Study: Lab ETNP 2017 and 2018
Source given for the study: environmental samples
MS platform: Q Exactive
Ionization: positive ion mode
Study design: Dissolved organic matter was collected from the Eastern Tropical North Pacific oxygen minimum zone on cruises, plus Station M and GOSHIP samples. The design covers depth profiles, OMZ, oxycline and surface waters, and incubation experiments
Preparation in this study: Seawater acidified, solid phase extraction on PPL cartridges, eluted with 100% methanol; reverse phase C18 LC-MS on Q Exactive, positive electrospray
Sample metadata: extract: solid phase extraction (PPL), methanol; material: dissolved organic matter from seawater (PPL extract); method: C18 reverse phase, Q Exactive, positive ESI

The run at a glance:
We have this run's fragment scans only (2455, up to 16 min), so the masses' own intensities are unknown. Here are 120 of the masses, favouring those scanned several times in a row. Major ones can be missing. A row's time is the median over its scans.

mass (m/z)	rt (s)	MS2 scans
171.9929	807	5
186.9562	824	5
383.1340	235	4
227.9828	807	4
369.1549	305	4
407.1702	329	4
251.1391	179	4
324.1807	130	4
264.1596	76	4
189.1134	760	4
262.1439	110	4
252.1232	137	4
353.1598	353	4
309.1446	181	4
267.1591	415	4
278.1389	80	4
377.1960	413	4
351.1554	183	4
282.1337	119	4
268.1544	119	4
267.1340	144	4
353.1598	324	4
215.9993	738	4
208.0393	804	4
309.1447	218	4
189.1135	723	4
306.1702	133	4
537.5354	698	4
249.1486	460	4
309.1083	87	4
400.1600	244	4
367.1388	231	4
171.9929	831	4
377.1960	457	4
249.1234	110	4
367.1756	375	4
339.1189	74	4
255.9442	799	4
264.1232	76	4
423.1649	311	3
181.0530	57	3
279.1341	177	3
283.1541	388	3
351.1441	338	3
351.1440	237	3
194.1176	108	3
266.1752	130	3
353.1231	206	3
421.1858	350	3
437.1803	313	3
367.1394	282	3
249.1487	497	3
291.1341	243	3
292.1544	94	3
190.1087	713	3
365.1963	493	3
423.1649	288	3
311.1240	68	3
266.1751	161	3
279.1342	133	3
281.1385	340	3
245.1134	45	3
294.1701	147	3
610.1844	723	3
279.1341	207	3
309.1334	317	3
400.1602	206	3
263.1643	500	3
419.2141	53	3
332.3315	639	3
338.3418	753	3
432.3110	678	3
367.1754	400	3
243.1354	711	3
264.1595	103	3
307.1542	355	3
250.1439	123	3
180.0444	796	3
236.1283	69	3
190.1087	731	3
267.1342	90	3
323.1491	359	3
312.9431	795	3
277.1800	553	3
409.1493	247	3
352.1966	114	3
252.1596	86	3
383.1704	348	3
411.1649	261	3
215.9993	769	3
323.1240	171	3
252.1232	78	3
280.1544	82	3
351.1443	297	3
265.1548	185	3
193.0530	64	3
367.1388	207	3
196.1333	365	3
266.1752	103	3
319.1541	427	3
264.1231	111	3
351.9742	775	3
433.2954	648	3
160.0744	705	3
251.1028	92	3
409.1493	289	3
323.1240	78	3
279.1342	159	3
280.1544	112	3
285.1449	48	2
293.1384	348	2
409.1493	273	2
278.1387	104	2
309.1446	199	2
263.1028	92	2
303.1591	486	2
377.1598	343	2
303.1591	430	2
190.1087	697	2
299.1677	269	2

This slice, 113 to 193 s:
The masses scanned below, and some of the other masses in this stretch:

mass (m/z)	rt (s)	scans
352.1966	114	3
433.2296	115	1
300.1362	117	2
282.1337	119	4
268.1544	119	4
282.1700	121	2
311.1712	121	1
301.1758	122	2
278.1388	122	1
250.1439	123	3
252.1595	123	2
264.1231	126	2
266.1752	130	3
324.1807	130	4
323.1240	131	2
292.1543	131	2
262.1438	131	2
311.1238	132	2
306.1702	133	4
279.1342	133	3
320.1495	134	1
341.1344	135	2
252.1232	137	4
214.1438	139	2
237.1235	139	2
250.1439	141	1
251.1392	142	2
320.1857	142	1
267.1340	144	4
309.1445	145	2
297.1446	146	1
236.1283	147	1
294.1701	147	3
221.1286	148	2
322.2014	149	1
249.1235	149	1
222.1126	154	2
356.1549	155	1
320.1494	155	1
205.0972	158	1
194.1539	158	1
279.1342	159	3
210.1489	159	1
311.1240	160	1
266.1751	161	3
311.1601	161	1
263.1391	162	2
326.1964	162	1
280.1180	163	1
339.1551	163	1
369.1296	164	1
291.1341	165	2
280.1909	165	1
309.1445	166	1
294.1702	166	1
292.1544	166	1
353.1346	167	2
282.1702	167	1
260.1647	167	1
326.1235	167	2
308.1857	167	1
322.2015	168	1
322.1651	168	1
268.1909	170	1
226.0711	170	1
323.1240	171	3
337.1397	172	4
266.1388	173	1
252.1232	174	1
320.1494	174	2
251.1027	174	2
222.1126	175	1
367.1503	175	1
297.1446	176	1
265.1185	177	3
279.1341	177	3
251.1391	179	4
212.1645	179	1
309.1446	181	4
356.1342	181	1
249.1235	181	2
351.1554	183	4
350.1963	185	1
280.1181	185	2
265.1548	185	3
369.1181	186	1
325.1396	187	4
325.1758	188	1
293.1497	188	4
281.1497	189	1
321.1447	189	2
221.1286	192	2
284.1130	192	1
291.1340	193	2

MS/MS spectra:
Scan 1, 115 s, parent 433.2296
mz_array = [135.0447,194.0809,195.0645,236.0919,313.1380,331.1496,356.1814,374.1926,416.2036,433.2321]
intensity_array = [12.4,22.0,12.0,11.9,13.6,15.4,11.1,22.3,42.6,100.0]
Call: Precursor loses NH3 to 416.2036. Ranked ion formulas (unconfirmed): C18H33N4O8+ 0.88. Assuming C18H33N4O8+: peaks explained: 416.2036 C18H30N3O8+, 374.1926 C16H28N3O7+, 194.0809 C10H12NO3+. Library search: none.

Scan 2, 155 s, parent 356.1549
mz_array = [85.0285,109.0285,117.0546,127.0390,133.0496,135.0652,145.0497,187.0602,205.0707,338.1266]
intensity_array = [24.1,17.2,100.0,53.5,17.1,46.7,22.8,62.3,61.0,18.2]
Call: Likely formula C13H22O10 ([M+NH4]+, ion C13H26NO10+).

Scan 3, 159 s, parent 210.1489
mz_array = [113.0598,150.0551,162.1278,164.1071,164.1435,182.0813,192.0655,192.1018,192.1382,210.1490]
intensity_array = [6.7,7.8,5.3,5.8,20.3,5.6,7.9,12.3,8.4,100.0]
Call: Precursor loses H2O to 192.1382, CH2O2 to 164.1435, C2H6O to 164.1071. Likely formula C12H19NO2 ([M+H]+, ion C12H20NO2+).

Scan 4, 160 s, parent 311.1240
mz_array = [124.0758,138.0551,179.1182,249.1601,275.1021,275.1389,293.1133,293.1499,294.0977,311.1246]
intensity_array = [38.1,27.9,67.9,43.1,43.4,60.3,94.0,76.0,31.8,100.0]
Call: Precursor loses NH3 to 294.0977, H2O to 293.1133, 2 H2O to 275.1021. Assigned product ions: 293.1133 C14H17N2O5+, 275.1021 C14H15N2O4+, 179.1182 C10H15N2O+, 124.0758 C7H10NO+. Likely formula C14H18N2O6 ([M+H]+, ion C14H19N2O6+).
Structure candidates for C14H18N2O6 [M+H]+, most likely first:
  NC(=O)CCC(NC(Cc1ccc(O)cc1)C(=O)O)C(=O)O (8%)
  O=C(O)CCCCN=CC=C1C=C(C(=O)O)NC(C(=O)O)C1 (5%)
  something else (87%)

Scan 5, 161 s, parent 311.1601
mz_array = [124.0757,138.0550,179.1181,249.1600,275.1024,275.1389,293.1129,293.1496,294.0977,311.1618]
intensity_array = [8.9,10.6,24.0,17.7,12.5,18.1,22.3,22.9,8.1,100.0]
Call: Precursor loses H2O to 293.1496, 2 H2O to 275.1389, C5H8O4 to 179.1181. Fragment formulas: 293.1496 C15H21N2O4+, 275.1389 C15H19N2O3+, 179.1181 C10H15N2O+. Ion formula probably C15H23N2O5+.

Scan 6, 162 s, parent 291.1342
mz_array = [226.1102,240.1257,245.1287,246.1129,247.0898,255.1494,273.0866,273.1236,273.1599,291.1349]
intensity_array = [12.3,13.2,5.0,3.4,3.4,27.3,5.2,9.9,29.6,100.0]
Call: Precursor loses H2O to 273.1236, CH3NO to 246.1129, CH2O2 to 245.1287. Ion formula probably C15H19N2O4+.

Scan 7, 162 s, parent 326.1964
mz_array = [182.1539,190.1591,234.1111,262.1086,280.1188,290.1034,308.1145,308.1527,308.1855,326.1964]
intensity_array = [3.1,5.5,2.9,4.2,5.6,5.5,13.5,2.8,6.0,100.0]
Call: Likely calcium adduct ion: CaC11H32N3O5+.

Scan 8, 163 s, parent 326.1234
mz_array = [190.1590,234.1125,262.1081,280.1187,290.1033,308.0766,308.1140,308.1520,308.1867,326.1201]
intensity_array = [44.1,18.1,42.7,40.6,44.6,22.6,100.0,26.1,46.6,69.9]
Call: Precursor loses H2O to 308.1140, 2 H2O to 290.1033, CH2O2 to 280.1187, CH2O2 + H2O to 262.1081. Likely formula C15H19NO7 ([M+H]+, ion C15H20NO7+).

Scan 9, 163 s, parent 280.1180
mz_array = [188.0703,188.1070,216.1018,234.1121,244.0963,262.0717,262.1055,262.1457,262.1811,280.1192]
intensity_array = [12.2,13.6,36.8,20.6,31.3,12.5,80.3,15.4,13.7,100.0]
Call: Precursor loses 2 H2O to 244.0963, CH2O2 to 234.1121, CH2O2 + H2O to 216.1018. Composition C14H18NO5+; not identified further.

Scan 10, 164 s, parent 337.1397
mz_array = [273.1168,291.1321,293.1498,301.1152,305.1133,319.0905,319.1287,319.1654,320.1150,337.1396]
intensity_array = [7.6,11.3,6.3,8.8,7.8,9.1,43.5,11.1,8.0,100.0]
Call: Precursor loses H2O to 319.1287, CH4O to 305.1133, CO2 to 293.1498. Ion formula probably C16H21N2O6+.

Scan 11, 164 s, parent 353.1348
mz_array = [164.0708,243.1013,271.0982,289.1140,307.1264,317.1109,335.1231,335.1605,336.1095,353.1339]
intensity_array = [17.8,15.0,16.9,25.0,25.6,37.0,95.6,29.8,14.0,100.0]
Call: Precursor loses NH3 to 336.1095. Ion formula probably C16H21N2O7+.

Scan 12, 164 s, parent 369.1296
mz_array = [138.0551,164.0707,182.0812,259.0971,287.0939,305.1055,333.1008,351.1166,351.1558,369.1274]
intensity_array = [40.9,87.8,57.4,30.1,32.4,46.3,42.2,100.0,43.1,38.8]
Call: Composition C16H21N2O8+; not identified further. This scan alone may not settle the call.

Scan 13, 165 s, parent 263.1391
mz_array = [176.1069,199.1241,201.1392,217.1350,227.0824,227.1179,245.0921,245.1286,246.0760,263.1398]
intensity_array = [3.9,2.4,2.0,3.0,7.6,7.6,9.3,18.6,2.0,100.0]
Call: Precursor loses H2O to 245.1286, 2 H2O to 227.1179, CH2O2 + H2O to 199.1241. Ion formula probably C14H19N2O3+. May be an in-source fragment.

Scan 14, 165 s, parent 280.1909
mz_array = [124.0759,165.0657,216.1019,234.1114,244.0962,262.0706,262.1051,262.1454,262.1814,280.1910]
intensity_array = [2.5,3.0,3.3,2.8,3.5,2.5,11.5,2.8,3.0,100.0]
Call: Precursor loses H2O to 262.1814. Ion formula probably C16H26NO3+. This scan alone may not settle the call.

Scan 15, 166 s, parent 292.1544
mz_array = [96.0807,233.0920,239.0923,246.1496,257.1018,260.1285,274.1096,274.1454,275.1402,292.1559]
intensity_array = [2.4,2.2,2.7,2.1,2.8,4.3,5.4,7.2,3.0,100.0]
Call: Precursor loses CH4O to 260.1285, CH2O2 to 246.1496. Assigned product ions: 260.1285 C15H18NO3+, 96.0807 C6H10N+. Composition C16H22NO4+; not identified further.

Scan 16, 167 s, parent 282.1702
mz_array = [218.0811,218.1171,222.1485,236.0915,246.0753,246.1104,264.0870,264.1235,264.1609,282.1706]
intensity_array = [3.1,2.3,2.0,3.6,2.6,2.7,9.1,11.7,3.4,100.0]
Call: Precursor loses H2O to 264.1609, C2H4O2 to 222.1485. Assigned product ions: 222.1485 C13H20NO2+, 218.1171 C13H16NO2+. Likely formula C15H23NO4 ([M+H]+, ion C15H24NO4+).

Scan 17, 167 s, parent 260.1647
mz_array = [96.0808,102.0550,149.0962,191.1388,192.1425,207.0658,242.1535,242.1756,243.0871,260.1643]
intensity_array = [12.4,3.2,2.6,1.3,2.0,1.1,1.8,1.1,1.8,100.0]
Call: Composition C16H22NO2+; not identified further.

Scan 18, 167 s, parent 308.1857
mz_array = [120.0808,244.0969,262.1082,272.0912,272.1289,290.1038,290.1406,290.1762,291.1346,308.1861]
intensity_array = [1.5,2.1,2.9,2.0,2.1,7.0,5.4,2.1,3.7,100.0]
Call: Precursor loses H2O to 290.1762. Ion formula probably C17H26NO4+. This scan alone may not settle the call.

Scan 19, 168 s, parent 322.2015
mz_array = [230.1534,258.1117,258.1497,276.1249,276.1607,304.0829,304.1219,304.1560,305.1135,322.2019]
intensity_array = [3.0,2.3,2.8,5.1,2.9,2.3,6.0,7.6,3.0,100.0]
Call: Precursor loses C2H6O to 276.1607. Likely formula C18H27NO4 ([M+H]+, ion C18H28NO4+).

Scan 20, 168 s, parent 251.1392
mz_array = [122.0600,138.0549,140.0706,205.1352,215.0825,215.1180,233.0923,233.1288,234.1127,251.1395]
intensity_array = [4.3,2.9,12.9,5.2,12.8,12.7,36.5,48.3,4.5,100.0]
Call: Precursor loses H2O to 233.1288, 2 H2O to 215.1180. Likely formula C13H18N2O3 ([M+H]+, ion C13H19N2O3+).

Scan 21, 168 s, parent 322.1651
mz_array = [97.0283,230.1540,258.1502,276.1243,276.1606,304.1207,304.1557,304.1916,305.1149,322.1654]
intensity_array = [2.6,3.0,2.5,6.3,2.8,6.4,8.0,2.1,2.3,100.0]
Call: Precursor loses H2O to 304.1557, CH2O2 to 276.1606, C2H6O to 276.1243, CH2O2 + H2O to 258.1502. Likely formula C17H23NO5 ([M+H]+, ion C17H24NO5+).

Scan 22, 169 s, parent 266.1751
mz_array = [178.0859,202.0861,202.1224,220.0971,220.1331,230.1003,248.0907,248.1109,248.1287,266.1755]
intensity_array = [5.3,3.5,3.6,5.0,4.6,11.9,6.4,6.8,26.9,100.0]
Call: Precursor loses C2H6O to 220.1331. Ion formula probably C15H24NO3+.

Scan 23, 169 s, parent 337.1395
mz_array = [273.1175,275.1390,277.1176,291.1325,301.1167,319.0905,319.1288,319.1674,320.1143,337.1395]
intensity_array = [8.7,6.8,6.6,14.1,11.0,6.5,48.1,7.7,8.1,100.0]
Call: Precursor loses H2O to 319.1288, C2H4O2 to 277.1176. Ion formula probably C16H21N2O6+.

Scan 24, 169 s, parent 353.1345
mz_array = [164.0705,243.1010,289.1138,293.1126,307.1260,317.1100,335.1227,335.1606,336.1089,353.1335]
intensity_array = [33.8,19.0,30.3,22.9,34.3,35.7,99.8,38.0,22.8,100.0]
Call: Precursor loses NH3 to 336.1089, C2H4O2 to 293.1126. Peaks explained: 336.1089 C16H18NO7+, 293.1126 C14H17N2O5+, 243.1010 C15H15O3+, 164.0705 C9H10NO2+. Ion formula probably C16H21N2O7+.

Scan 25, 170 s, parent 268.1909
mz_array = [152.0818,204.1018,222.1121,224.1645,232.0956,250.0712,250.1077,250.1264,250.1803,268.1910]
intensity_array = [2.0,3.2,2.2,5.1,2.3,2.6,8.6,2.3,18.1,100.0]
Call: Precursor loses H2O to 250.1803. Composition C15H26NO3+; not identified further.

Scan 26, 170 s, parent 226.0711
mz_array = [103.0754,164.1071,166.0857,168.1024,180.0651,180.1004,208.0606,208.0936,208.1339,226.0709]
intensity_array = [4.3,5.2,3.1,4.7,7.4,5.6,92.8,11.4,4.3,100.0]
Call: Likely formula C10H11NO5 ([M+H]+, ion C10H12NO5+).

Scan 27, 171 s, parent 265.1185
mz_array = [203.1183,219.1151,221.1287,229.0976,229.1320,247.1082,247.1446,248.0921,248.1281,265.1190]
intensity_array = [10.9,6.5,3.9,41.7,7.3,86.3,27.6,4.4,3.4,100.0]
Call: Precursor loses H2O to 247.1082, 2 H2O to 229.0976. Likely formula C13H16N2O4 ([M+H]+, ion C13H17N2O4+).

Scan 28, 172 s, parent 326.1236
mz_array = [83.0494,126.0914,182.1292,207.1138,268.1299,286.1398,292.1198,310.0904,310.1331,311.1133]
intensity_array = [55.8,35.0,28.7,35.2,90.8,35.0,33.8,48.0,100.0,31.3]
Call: Composition C15H20NO7+; not identified further. This scan alone may not settle the call.

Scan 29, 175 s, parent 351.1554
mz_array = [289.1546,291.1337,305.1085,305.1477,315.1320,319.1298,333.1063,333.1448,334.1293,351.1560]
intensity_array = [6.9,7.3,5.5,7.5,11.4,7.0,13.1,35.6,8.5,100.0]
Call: Precursor loses NH3 to 334.1293, H2O to 333.1448, CH4O to 319.1298, C2H4O2 to 291.1337. Ion formula probably C17H23N2O6+. This scan alone may not settle the call.
Structure candidates for C17H22N2O6 [M+H]+, most likely first:
  NC1C2C(CC(=O)O)OCC=C3CN4CCC1(C(=O)C(=O)O)C4CC32 (10%)
  something else (90%)

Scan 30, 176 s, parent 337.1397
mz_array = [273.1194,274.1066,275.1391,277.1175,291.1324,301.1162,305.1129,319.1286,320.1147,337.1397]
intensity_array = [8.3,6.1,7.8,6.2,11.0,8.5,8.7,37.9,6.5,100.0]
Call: Precursor loses H2O to 319.1286, CH4O to 305.1129, C2H4O2 to 277.1175. Ion formula probably C16H21N2O6+.

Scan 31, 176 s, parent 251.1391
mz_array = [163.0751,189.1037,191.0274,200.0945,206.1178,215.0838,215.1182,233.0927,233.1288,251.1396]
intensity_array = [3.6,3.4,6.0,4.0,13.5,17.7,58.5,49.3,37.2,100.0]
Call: Precursor loses H2O to 233.1288, 2 H2O to 215.1182, CH3NO to 206.1178. Likely formula C13H18N2O3 ([M+H]+, ion C13H19N2O3+).

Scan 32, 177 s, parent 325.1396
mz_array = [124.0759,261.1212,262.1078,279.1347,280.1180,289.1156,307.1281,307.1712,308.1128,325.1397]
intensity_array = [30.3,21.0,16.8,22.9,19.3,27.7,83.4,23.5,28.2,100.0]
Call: Precursor loses NH3 to 308.1128, H2O to 307.1281, CH3NO to 280.1180, CH2O2 to 279.1347. Peaks explained: 308.1128 C15H18NO6+, 280.1180 C14H18NO5+, 279.1347 C14H19N2O4+, 124.0759 C7H10NO+. Composition C15H21N2O6+; not identified further.

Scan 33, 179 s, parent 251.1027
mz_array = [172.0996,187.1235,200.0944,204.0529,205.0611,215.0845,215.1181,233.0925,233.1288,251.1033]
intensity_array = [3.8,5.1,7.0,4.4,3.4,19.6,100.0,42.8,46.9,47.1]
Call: Precursor loses H2O to 233.0925. Ion formula probably C12H15N2O4+.

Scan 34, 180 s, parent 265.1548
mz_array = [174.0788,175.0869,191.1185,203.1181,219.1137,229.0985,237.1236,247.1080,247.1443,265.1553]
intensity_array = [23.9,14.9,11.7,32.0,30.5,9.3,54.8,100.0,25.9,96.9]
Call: Precursor loses H2O to 247.1443, C2H4 to 237.1236, C2H6O to 219.1137. Composition C14H21N2O3+; not identified further.

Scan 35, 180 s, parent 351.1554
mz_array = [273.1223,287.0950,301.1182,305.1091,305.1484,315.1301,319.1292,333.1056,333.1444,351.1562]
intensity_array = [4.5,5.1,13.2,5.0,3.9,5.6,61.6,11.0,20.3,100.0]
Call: Precursor loses H2O to 333.1444, CH4O to 319.1292. Ion formula probably C17H23N2O6+.

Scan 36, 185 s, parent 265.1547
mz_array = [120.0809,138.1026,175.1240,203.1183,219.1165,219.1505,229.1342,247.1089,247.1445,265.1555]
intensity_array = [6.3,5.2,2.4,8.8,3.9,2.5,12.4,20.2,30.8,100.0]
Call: Composition C14H21N2O3+; not identified further.

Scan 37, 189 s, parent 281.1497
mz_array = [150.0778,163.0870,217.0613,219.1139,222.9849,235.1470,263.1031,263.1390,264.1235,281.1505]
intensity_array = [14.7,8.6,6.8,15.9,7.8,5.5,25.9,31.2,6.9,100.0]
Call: Assigned ions: 263.1390 C14H19N2O3+, 219.1139 C12H15N2O2+, 163.0870 C9H11N2O+. Composition C14H21N2O4+; not identified further.

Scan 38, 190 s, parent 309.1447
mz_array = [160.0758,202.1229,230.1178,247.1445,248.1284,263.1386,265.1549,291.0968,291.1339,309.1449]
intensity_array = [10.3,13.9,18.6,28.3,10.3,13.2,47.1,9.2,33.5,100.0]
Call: Composition C15H21N2O5+; not identified further.

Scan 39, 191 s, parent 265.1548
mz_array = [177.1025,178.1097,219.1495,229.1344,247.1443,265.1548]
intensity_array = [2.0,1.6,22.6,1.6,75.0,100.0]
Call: Assigned product ions: 247.1443 C14H19N2O2+, 219.1495 C13H19N2O+. Composition C14H21N2O3+; not identified further.

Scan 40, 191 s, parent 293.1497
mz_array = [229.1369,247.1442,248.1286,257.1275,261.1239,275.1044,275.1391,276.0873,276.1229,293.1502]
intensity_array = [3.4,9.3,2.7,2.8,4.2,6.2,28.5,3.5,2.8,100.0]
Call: Composition C15H21N2O4+; not identified further.

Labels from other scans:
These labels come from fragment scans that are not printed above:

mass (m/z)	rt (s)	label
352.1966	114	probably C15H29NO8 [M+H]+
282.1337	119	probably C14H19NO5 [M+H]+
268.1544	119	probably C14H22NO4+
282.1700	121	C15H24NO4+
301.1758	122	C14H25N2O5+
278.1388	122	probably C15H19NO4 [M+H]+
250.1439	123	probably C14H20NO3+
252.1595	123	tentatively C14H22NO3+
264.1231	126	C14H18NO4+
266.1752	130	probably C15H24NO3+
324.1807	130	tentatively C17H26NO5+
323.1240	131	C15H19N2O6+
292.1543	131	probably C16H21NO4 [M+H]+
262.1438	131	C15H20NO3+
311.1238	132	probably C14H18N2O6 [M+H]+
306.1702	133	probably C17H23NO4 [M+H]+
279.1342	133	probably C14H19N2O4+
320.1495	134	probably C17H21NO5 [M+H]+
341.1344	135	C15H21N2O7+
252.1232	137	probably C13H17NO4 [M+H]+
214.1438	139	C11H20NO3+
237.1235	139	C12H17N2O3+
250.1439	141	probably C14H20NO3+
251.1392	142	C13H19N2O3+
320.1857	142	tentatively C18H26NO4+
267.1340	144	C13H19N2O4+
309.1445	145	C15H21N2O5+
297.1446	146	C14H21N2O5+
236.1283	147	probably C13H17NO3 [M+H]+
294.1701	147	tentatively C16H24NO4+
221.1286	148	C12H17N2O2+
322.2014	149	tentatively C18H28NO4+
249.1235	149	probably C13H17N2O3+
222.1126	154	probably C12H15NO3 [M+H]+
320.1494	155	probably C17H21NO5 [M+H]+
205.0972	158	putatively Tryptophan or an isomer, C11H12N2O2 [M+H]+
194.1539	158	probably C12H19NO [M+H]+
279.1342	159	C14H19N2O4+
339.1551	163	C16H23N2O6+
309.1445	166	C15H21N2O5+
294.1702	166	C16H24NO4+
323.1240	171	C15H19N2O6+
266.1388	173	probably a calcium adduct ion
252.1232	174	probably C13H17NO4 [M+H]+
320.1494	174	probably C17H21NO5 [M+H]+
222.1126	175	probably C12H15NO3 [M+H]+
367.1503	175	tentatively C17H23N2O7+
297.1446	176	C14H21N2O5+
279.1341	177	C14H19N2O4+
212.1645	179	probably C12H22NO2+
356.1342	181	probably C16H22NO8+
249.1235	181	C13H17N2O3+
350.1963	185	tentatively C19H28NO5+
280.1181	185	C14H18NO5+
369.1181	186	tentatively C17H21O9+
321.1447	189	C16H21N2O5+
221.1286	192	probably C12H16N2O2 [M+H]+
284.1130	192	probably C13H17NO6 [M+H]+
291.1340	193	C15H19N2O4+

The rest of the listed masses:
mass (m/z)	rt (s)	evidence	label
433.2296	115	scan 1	unknown
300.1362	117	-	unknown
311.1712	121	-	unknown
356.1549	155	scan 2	probably C13H22O10 [M+NH4]+
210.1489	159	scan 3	probably C12H19NO2 [M+H]+
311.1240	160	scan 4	probably C14H18N2O6 [M+H]+
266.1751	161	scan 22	tentatively C15H24NO3+
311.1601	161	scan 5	tentatively C15H23N2O5+
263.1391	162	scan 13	tentatively C14H19N2O3+
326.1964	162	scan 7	probably a calcium adduct ion
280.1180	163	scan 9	C14H18NO5+
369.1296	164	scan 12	probably C16H21N2O8+
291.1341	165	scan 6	tentatively C15H19N2O4+
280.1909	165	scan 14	tentatively C16H26NO3+
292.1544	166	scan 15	probably C16H22NO4+
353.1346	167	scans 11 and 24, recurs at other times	tentatively C16H21N2O7+ (perhaps background, or a peak's tail)
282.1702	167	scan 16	probably C15H23NO4 [M+H]+
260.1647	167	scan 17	C16H22NO2+
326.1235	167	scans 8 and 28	probably C15H19NO7 [M+H]+
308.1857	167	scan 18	tentatively C17H26NO4+
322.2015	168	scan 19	probably C18H27NO4 [M+H]+
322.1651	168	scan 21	probably C17H23NO5 [M+H]+
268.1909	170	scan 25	probably C15H26NO3+
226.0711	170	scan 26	probably C10H11NO5 [M+H]+
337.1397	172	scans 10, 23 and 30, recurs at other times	tentatively C16H21N2O6+ (perhaps background, or a peak's tail)
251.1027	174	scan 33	tentatively C12H15N2O4+
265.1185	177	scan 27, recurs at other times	probably C13H16N2O4 [M+H]+ (perhaps background, or a peak's tail)
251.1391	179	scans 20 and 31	probably C13H18N2O3 [M+H]+
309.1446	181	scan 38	C15H21N2O5+
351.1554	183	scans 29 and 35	tentatively C17H23N2O6+
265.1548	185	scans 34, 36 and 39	C14H21N2O3+
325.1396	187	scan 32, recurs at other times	C15H21N2O6+ (perhaps background, or a peak's tail)
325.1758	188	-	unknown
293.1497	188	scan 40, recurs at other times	C15H21N2O4+ (perhaps background, or a peak's tail)
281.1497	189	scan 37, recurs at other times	C14H21N2O4+ (perhaps background, or a peak's tail)